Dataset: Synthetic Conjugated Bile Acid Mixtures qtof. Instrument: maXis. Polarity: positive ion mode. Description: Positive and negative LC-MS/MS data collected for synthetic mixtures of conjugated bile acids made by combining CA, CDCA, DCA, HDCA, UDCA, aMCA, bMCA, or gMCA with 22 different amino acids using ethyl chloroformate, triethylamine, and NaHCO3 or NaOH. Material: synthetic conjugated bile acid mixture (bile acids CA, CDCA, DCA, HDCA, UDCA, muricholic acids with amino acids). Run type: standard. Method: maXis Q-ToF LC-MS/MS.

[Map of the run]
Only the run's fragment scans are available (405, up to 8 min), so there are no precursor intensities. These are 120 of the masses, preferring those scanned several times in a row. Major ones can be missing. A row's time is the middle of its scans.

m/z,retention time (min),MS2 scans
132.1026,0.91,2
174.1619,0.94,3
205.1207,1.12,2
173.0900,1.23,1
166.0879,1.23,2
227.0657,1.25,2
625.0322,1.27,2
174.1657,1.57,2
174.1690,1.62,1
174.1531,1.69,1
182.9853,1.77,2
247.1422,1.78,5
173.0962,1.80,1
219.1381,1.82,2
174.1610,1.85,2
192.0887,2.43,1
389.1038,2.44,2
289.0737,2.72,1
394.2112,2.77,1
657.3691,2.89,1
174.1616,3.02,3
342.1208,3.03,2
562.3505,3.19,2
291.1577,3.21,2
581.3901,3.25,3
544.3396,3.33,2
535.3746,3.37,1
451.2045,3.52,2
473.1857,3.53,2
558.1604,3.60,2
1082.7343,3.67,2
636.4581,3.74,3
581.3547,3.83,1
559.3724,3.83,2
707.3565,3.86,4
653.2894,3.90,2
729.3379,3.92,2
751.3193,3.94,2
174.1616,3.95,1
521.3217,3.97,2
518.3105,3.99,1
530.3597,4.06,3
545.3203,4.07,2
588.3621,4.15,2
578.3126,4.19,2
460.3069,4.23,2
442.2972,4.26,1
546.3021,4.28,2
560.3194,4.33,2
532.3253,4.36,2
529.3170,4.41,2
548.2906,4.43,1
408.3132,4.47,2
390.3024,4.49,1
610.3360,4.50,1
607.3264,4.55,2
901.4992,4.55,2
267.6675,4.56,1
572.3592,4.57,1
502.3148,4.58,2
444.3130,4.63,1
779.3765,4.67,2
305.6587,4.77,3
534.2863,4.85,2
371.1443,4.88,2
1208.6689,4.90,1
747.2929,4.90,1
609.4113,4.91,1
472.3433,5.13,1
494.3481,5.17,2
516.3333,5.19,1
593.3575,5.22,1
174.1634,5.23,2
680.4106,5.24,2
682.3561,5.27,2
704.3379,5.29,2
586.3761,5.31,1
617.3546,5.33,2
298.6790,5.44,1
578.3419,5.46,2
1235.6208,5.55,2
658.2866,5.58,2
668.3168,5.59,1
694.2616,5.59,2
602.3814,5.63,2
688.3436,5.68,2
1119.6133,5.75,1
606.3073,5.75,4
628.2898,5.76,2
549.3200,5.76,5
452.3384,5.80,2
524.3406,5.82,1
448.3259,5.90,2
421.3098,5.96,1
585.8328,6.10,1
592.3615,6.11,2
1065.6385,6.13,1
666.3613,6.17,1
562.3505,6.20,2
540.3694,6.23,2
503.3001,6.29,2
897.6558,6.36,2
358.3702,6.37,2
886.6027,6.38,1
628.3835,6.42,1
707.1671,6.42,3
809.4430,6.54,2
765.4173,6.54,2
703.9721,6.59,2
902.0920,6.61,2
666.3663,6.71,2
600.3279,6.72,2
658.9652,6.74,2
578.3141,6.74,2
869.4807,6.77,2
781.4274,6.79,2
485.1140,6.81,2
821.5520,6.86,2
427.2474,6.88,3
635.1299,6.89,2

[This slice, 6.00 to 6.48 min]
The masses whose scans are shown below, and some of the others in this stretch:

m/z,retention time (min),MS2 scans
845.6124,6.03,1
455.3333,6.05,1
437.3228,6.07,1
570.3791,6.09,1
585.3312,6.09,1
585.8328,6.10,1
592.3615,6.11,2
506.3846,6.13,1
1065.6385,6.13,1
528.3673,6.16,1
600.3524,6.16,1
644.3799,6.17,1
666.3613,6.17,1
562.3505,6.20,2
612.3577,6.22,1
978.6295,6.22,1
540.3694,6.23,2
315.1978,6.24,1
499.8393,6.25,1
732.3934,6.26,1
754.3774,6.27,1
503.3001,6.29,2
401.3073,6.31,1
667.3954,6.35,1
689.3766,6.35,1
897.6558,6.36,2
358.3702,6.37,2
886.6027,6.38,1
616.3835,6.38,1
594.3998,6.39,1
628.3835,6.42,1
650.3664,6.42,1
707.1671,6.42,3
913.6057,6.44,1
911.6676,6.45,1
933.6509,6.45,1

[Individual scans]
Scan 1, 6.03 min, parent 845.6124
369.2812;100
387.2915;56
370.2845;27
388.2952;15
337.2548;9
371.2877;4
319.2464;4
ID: Ion formula C50H85O10+; adduct and structure open. Estimated probability 0.99.
Peak assignments:
m/z 337.2548 C24H33O+
m/z 369.2812 C25H37O2+
m/z 387.2915 C25H39O3+

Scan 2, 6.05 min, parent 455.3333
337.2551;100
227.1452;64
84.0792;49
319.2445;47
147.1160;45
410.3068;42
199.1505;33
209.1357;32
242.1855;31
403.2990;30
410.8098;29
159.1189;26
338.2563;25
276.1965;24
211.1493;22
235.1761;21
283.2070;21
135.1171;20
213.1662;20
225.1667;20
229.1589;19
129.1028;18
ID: Small ions: 159.1189 C12H15+.

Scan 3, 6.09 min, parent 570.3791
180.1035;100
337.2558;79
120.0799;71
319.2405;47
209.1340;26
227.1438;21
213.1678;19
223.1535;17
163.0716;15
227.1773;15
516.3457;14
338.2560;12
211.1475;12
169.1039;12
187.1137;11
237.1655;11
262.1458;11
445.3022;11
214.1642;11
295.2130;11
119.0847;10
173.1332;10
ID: [M+H]+ of C34H51NO6; best candidate, uncertain: COC(=O)C(Cc1ccccc1)NC(=O)CCC(C)C1CCC2C3C(O)CC4CC(O)CCC4(C)C3CC(O)C12C. Estimated probability 0.67.
Candidates for C34H51NO6 [M+H]+, with the chance of each:
COC(=O)C(Cc1ccccc1)NC(=O)CCC(C)C1CCC2C3C(O)CC4CC(O)CCC4(C)C3CC(O)C12C 67%
COC(=O)C(Cc1ccccc1)NC(=O)CCC(C)C1CCC2C3CC(O)C4(O)CC(O)CCC4(C)C3CCC12C 3%
something else 30%
Peak assignments:
m/z 169.1039 C13H13+
m/z 173.1332 C13H17+
m/z 180.1035 C10H14NO2+
m/z 187.1137 C13H15O+
m/z 209.1340 C16H17+
m/z 227.1438 C16H19O+
m/z 237.1655 C18H21+
m/z 262.1458 C15H20NO3+
m/z 295.2130 C14H31O6+
m/z 337.2558 C24H33O+
m/z 338.2560 C16H36NO6+

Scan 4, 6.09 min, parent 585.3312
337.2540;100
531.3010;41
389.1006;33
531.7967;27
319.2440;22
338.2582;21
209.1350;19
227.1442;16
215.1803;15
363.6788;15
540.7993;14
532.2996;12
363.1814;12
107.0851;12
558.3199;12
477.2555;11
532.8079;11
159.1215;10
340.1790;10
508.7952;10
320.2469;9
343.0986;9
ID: Mass differences fit 3 H2O to 531.3010.

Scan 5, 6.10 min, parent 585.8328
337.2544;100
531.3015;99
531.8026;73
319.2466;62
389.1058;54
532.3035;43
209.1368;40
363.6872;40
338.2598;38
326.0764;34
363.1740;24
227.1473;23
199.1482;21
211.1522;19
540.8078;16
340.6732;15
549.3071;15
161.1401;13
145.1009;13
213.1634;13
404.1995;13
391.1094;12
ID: Mass differences fit 3 H2O to 531.8026. Small ions: 161.1401 C6H17N4O+.

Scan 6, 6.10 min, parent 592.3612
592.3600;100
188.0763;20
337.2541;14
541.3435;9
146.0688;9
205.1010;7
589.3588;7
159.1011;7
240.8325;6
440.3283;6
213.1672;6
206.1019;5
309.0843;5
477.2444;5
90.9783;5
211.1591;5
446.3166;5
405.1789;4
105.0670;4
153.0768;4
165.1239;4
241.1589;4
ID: Elutes with scan 3, and together they fit one molecule, C34H51NO6, as [M+H]+ there and [M+Na]+ here. The ion is then C34H51NNaO6+.

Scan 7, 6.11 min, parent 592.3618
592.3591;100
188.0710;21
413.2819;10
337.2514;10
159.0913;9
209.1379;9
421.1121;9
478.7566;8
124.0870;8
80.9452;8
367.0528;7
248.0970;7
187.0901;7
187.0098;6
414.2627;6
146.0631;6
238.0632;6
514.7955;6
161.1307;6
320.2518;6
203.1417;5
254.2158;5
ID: Comes out with scan 3, and together they fit one molecule, C34H51NO6, as [M+H]+ there and [M+Na]+ here. From this scan alone: Unknown.

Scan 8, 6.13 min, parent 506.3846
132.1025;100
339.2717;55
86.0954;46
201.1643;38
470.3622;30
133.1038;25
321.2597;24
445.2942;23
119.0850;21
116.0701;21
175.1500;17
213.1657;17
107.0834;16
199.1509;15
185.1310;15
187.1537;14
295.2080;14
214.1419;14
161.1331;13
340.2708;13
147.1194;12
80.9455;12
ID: Ion formula C30H52NO5+; adduct and structure open. This scan alone may not settle the call.

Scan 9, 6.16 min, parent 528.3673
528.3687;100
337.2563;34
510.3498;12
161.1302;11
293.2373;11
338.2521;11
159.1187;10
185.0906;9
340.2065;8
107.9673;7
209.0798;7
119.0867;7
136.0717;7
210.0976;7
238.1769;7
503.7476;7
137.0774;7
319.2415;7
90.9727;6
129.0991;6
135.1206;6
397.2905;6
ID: Best ion formula, uncertain: C30H51NNaO5+. This ion alone may not settle the call.

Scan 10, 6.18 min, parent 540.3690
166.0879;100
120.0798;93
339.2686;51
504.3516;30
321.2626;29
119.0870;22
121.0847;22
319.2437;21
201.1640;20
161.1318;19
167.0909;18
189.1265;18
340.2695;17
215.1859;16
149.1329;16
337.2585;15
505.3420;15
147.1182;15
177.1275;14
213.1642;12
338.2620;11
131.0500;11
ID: Ion formula C33H50NO5+; adduct and structure open. Estimated probability 1.00.
Peak assignments:
m/z 119.0870 C9H11+
m/z 131.0500 C9H7O+
m/z 147.1182 C11H15+
m/z 149.1329 C11H17+
m/z 166.0879 C9H12NO2+
m/z 177.1275 C12H17O+
m/z 201.1640 C15H21+
m/z 213.1642 C16H21+
m/z 319.2437 C24H31+
m/z 321.2626 C24H33+
m/z 339.2686 C24H35O+
m/z 504.3516 C33H46NO3+ (2 H2O lost)

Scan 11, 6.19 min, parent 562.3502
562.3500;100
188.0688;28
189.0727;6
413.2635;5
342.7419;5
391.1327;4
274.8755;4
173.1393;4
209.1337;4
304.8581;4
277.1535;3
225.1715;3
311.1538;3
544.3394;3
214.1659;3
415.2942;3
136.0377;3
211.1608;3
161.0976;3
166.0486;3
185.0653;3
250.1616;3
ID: Best ion formula, uncertain: C33H49NNaO5+. This scan alone may not settle the call. Estimated probability 0.77.
Peak assignments:
m/z 136.0377 C5H7NNaO2+
m/z 161.0976 C11H13O+
m/z 166.0486 C6H9NNaO3+
m/z 188.0688 C9H11NNaO2+
m/z 209.1337 C16H17+
m/z 250.1616 C18H20N+
m/z 544.3394 C33H47NNaO4+ (H2O lost)
m/z 562.3500 C33H49NNaO5+ precursor

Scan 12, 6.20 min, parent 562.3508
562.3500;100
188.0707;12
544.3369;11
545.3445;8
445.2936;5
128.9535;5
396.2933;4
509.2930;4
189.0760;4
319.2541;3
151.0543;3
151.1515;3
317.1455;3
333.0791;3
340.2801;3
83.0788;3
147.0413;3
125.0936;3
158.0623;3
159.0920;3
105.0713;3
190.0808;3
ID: Best ion formula, uncertain: C33H49NNaO5+. This scan alone may not settle the call. Estimated probability 0.86.
Candidates for C33H49NO5 [M+Na]+, with the chance of each:
Phenylalanine conjugated chenodeoxycholic acid, CC(CCC(=O)NC(Cc1ccccc1)C(=O)O)C1CCC2C3C(O)CC4CC(O)CCC4(C)C3CCC12C 17%
CC(CCC(=O)NC(CC(=O)O)c1ccccc1)C1CCC2C3C(O)CC4CC(O)CCC4(C)C3CCC12C 9%
something else 74%
Peak assignments:
m/z 105.0713 C8H9+
m/z 125.0936 C6H14NaO+
m/z 151.0543 C12H7+
m/z 158.0623 C10H8NO+
m/z 562.3500 C33H49NNaO5+ precursor

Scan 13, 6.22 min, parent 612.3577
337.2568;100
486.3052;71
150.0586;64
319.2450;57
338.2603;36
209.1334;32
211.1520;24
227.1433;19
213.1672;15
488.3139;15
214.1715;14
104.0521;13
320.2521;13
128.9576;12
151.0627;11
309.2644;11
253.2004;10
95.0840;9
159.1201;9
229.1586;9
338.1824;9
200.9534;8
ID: Tentative formulas, best first: C32H54NO8S+ 0.08.

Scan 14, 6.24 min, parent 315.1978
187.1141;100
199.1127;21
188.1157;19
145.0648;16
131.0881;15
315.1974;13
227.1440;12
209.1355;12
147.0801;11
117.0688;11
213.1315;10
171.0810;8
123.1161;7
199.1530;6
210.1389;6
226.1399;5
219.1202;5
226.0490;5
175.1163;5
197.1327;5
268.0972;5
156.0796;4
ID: Best ion formula, uncertain: C20H27O3+. The call may need more than this one scan. Estimated probability 0.71.
Candidates for C20H28O4 [M+H-H2O]+, with the chance of each:
CC(C)(O)c1ccc2c(c1)C(O)CC1C(C)(C(=O)O)CCCC21C 36%
CC(C)(O)c1ccc2c(c1)CCC1C(C)(C(=O)O)CCC(O)C21C 6%
something else 58%
Peak assignments:
m/z 145.0648 C10H9O+ (C10H18O2 lost)
m/z 171.0810 C12H11O+ (C8H16O2 lost)
m/z 187.1141 C13H15O+ (C7H12O2 lost)
m/z 197.1327 C15H17+ (C5H10O3 lost)
m/z 199.1127 C14H15O+ (C6H12O2 lost)
m/z 209.1355 C16H17+ (C4H10O3 lost)
m/z 219.1202 C17H15+
m/z 227.1440 C16H19O+ (C4H8O2 lost)
m/z 315.1974 C20H27O3+ precursor

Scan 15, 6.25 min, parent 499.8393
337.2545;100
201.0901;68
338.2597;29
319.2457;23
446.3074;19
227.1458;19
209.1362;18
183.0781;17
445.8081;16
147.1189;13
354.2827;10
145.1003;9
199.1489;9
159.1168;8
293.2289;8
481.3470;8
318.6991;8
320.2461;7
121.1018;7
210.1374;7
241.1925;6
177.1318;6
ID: Mass differences fit 3 H2O to 445.8081. Small ions: 147.1189 C11H15+, 121.1018 C9H13+.

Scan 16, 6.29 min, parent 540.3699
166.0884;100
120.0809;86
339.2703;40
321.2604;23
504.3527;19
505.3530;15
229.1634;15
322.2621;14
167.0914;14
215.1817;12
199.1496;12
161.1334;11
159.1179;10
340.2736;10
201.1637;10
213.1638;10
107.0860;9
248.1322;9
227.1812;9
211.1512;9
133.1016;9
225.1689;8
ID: C33H49NO5, seen as [M+H]+. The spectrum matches Phe-DCA, CC(CCC(=O)NC(Cc1ccccc1)C(=O)O)C1CCC2C3CCC4CC(O)CCC4(C)C3CC(O)C12C (MSI level 2). The spectrum does not separate it from Phe-HDCA (CC(CCC(=O)NC(Cc1ccccc1)C(=O)O)C1CCC2C3CC(O)C4CC(O)CCC4(C)C3CCC12C).
Peak assignments:
m/z 107.0860 C8H11+
m/z 120.0809 C8H10N+
m/z 133.1016 C10H13+
m/z 159.1179 C12H15+
m/z 161.1334 C12H17+
m/z 166.0884 C9H12NO2+
m/z 199.1496 C15H19+
m/z 201.1637 C15H21+
m/z 211.1512 C16H19+
m/z 213.1638 C16H21+
m/z 215.1817 C16H23+
m/z 227.1812 C17H23+
m/z 321.2604 C24H33+
m/z 322.2621 C16H36NO5+
m/z 339.2703 C24H35O+
m/z 504.3527 C33H46NO3+ (2 H2O lost)

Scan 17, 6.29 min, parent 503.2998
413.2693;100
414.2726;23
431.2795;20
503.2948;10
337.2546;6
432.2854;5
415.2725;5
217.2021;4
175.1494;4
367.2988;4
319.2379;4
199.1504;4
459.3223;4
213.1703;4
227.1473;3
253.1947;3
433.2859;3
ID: Best ion formula, uncertain: C27H44NaO7+. Estimated probability 0.56.
Candidates for C27H44O7 [M+Na]+, with the chance of each:
CCOC(=O)OC1CCC2(C)C(C1)CC(O)C1C2CC(O)C2(C)C(C(C)CCC(=O)O)CCC12 39%
something else 61%

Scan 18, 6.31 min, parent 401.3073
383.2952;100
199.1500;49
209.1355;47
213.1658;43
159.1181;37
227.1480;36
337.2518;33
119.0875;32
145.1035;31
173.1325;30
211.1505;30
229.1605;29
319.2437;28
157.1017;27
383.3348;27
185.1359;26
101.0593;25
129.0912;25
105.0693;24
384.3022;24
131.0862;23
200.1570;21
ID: [M+H-2H2O]+ of C26H44O5; best candidate, uncertain: CCOC(=O)CCC(C)C1CCC2C3C(O)CC4CC(O)CCC4(C)C3CC(O)C12C. Estimated probability 0.66.
Candidates for C26H44O5 [M+H-2H2O]+, with the chance of each:
CCOC(=O)CCC(C)C1CCC2C3C(O)CC4CC(O)CCC4(C)C3CC(O)C12C 66%
Dihomocholic acid, CC(CCCCC(=O)O)C1CCC2C3C(O)CC4CC(O)CCC4(C)C3CC(O)C12C 3%
something else 31%
Peak assignments:
m/z 101.0593 C5H9O2+
m/z 119.0875 C9H11+
m/z 129.0912 C7H13O2+
m/z 131.0862 C10H11+
m/z 145.1035 C11H13+
m/z 157.1017 C12H13+
m/z 159.1181 C12H15+
m/z 173.1325 C13H17+
m/z 199.1500 C15H19+
m/z 209.1355 C16H17+
m/z 211.1505 C16H19+ (C10H22O3 lost)
m/z 213.1658 C16H21+ (C10H20O3 lost)
m/z 229.1605 C16H21O+ (C10H20O2 lost)
m/z 319.2437 C24H31+
m/z 383.2952 C26H39O2+ (H2O lost)

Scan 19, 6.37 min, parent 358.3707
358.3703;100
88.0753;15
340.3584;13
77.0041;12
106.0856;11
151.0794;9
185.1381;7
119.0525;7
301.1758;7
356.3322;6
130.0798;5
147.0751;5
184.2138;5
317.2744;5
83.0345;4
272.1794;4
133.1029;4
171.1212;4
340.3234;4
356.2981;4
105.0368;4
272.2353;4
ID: Small ions: 133.1029 C10H13+, 88.0753 C4H10NO+. Tentative formulas, best first: C22H48NO2+ 0.42.

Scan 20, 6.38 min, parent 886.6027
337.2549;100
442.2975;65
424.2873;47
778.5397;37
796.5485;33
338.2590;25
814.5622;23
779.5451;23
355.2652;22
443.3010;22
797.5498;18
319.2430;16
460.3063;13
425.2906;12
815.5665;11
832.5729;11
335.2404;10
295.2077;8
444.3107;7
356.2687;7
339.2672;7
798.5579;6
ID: Mass differences fit 3 H2O to 832.5729.

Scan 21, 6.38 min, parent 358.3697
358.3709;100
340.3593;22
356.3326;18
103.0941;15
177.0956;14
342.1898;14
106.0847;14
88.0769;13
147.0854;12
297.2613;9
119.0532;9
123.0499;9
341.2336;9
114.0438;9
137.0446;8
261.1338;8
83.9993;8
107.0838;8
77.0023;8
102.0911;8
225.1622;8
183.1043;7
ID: Best ion formula, uncertain: C22H48NO2+.

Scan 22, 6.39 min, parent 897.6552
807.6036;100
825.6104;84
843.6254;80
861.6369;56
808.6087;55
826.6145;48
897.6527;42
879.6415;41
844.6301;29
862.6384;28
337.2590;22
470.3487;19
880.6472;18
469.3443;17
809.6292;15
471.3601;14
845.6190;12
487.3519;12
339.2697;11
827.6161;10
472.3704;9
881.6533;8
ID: Mass differences fit 2 H2O to 861.6369, 3 H2O to 843.6254.

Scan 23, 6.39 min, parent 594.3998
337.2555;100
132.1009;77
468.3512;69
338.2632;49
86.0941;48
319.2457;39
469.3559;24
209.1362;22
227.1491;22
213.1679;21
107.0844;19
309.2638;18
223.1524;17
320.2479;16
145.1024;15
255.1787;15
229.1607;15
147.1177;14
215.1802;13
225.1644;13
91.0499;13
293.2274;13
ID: Small ions: 147.1177 C11H15+, 145.1024 C11H13+.

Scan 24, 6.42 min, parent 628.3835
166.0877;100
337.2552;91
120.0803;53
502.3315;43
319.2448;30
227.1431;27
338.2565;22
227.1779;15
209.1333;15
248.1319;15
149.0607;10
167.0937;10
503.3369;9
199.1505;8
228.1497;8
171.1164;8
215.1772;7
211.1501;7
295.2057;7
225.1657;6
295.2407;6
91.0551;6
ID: Small ions: 91.0551 C7H7+. Tentative formulas, best first: C34H55NNaO8+ 0.09.

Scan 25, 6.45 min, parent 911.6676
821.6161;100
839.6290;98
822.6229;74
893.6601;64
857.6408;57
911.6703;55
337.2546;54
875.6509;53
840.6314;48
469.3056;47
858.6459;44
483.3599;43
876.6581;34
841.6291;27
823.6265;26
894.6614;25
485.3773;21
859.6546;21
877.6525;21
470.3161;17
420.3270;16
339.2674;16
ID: Mass differences fit H2O to 893.6601, 2 H2O to 875.6509, 3 H2O to 857.6408.

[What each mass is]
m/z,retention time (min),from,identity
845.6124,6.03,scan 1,C50H85O10+
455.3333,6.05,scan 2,not assigned
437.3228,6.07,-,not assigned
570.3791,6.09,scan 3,"tentatively COC(=O)C(Cc1ccccc1)NC(=O)CCC(C)C1CCC2C3C(O)CC4CC(O)CCC4(C)C3CC(O)C12C, C34H51NO6 [M+H]+"
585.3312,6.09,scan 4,not assigned
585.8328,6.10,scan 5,not assigned
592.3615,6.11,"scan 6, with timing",probably [M+Na]+ of the molecule that gives 570.3791 (C34H51NO6)
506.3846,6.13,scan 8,probably C30H52NO5+
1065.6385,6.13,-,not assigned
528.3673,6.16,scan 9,tentatively C30H51NNaO5+
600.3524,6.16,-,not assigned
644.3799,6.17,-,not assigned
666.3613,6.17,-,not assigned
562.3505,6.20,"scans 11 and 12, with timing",probably [M+Na]+ of the molecule that gives 540.3694 (putatively Phe-DCA or an isomer)
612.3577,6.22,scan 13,not assigned
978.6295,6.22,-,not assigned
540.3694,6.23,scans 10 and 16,"putatively Phe-DCA or an isomer, C33H49NO5 [M+H]+"
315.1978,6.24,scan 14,tentatively C20H27O3+
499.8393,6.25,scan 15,not assigned
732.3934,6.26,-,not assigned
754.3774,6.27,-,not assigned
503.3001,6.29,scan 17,tentatively C27H44NaO7+
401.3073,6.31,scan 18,"tentatively CCOC(=O)CCC(C)C1CCC2C3C(O)CC4CC(O)CCC4(C)C3CC(O)C12C, C26H44O5 [M+H-2H2O]+"
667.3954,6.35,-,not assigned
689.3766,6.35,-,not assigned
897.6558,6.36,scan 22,not assigned
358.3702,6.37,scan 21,tentatively C22H48NO2+
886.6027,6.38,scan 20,not assigned
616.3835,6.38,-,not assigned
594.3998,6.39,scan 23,not assigned
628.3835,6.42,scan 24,not assigned
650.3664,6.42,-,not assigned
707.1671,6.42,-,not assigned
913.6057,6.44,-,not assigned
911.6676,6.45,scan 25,not assigned
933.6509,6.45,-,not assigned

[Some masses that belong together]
- At 6.09 min, 2 masses probably come from one molecule, tentatively COC(=O)C(Cc1ccccc1)NC(=O)CCC(C)C1CCC2C3C(O)CC4CC(O)CCC4(C)C3CC(O)C12C (C34H51NO6): 570.3791 [M+H]+ and 592.3615 [M+Na]+.
- At 6.23 min, 2 masses probably come from one molecule, putatively Phe-DCA or an isomer (C33H49NO5): 540.3694 [M+H]+ and 562.3505 [M+Na]+.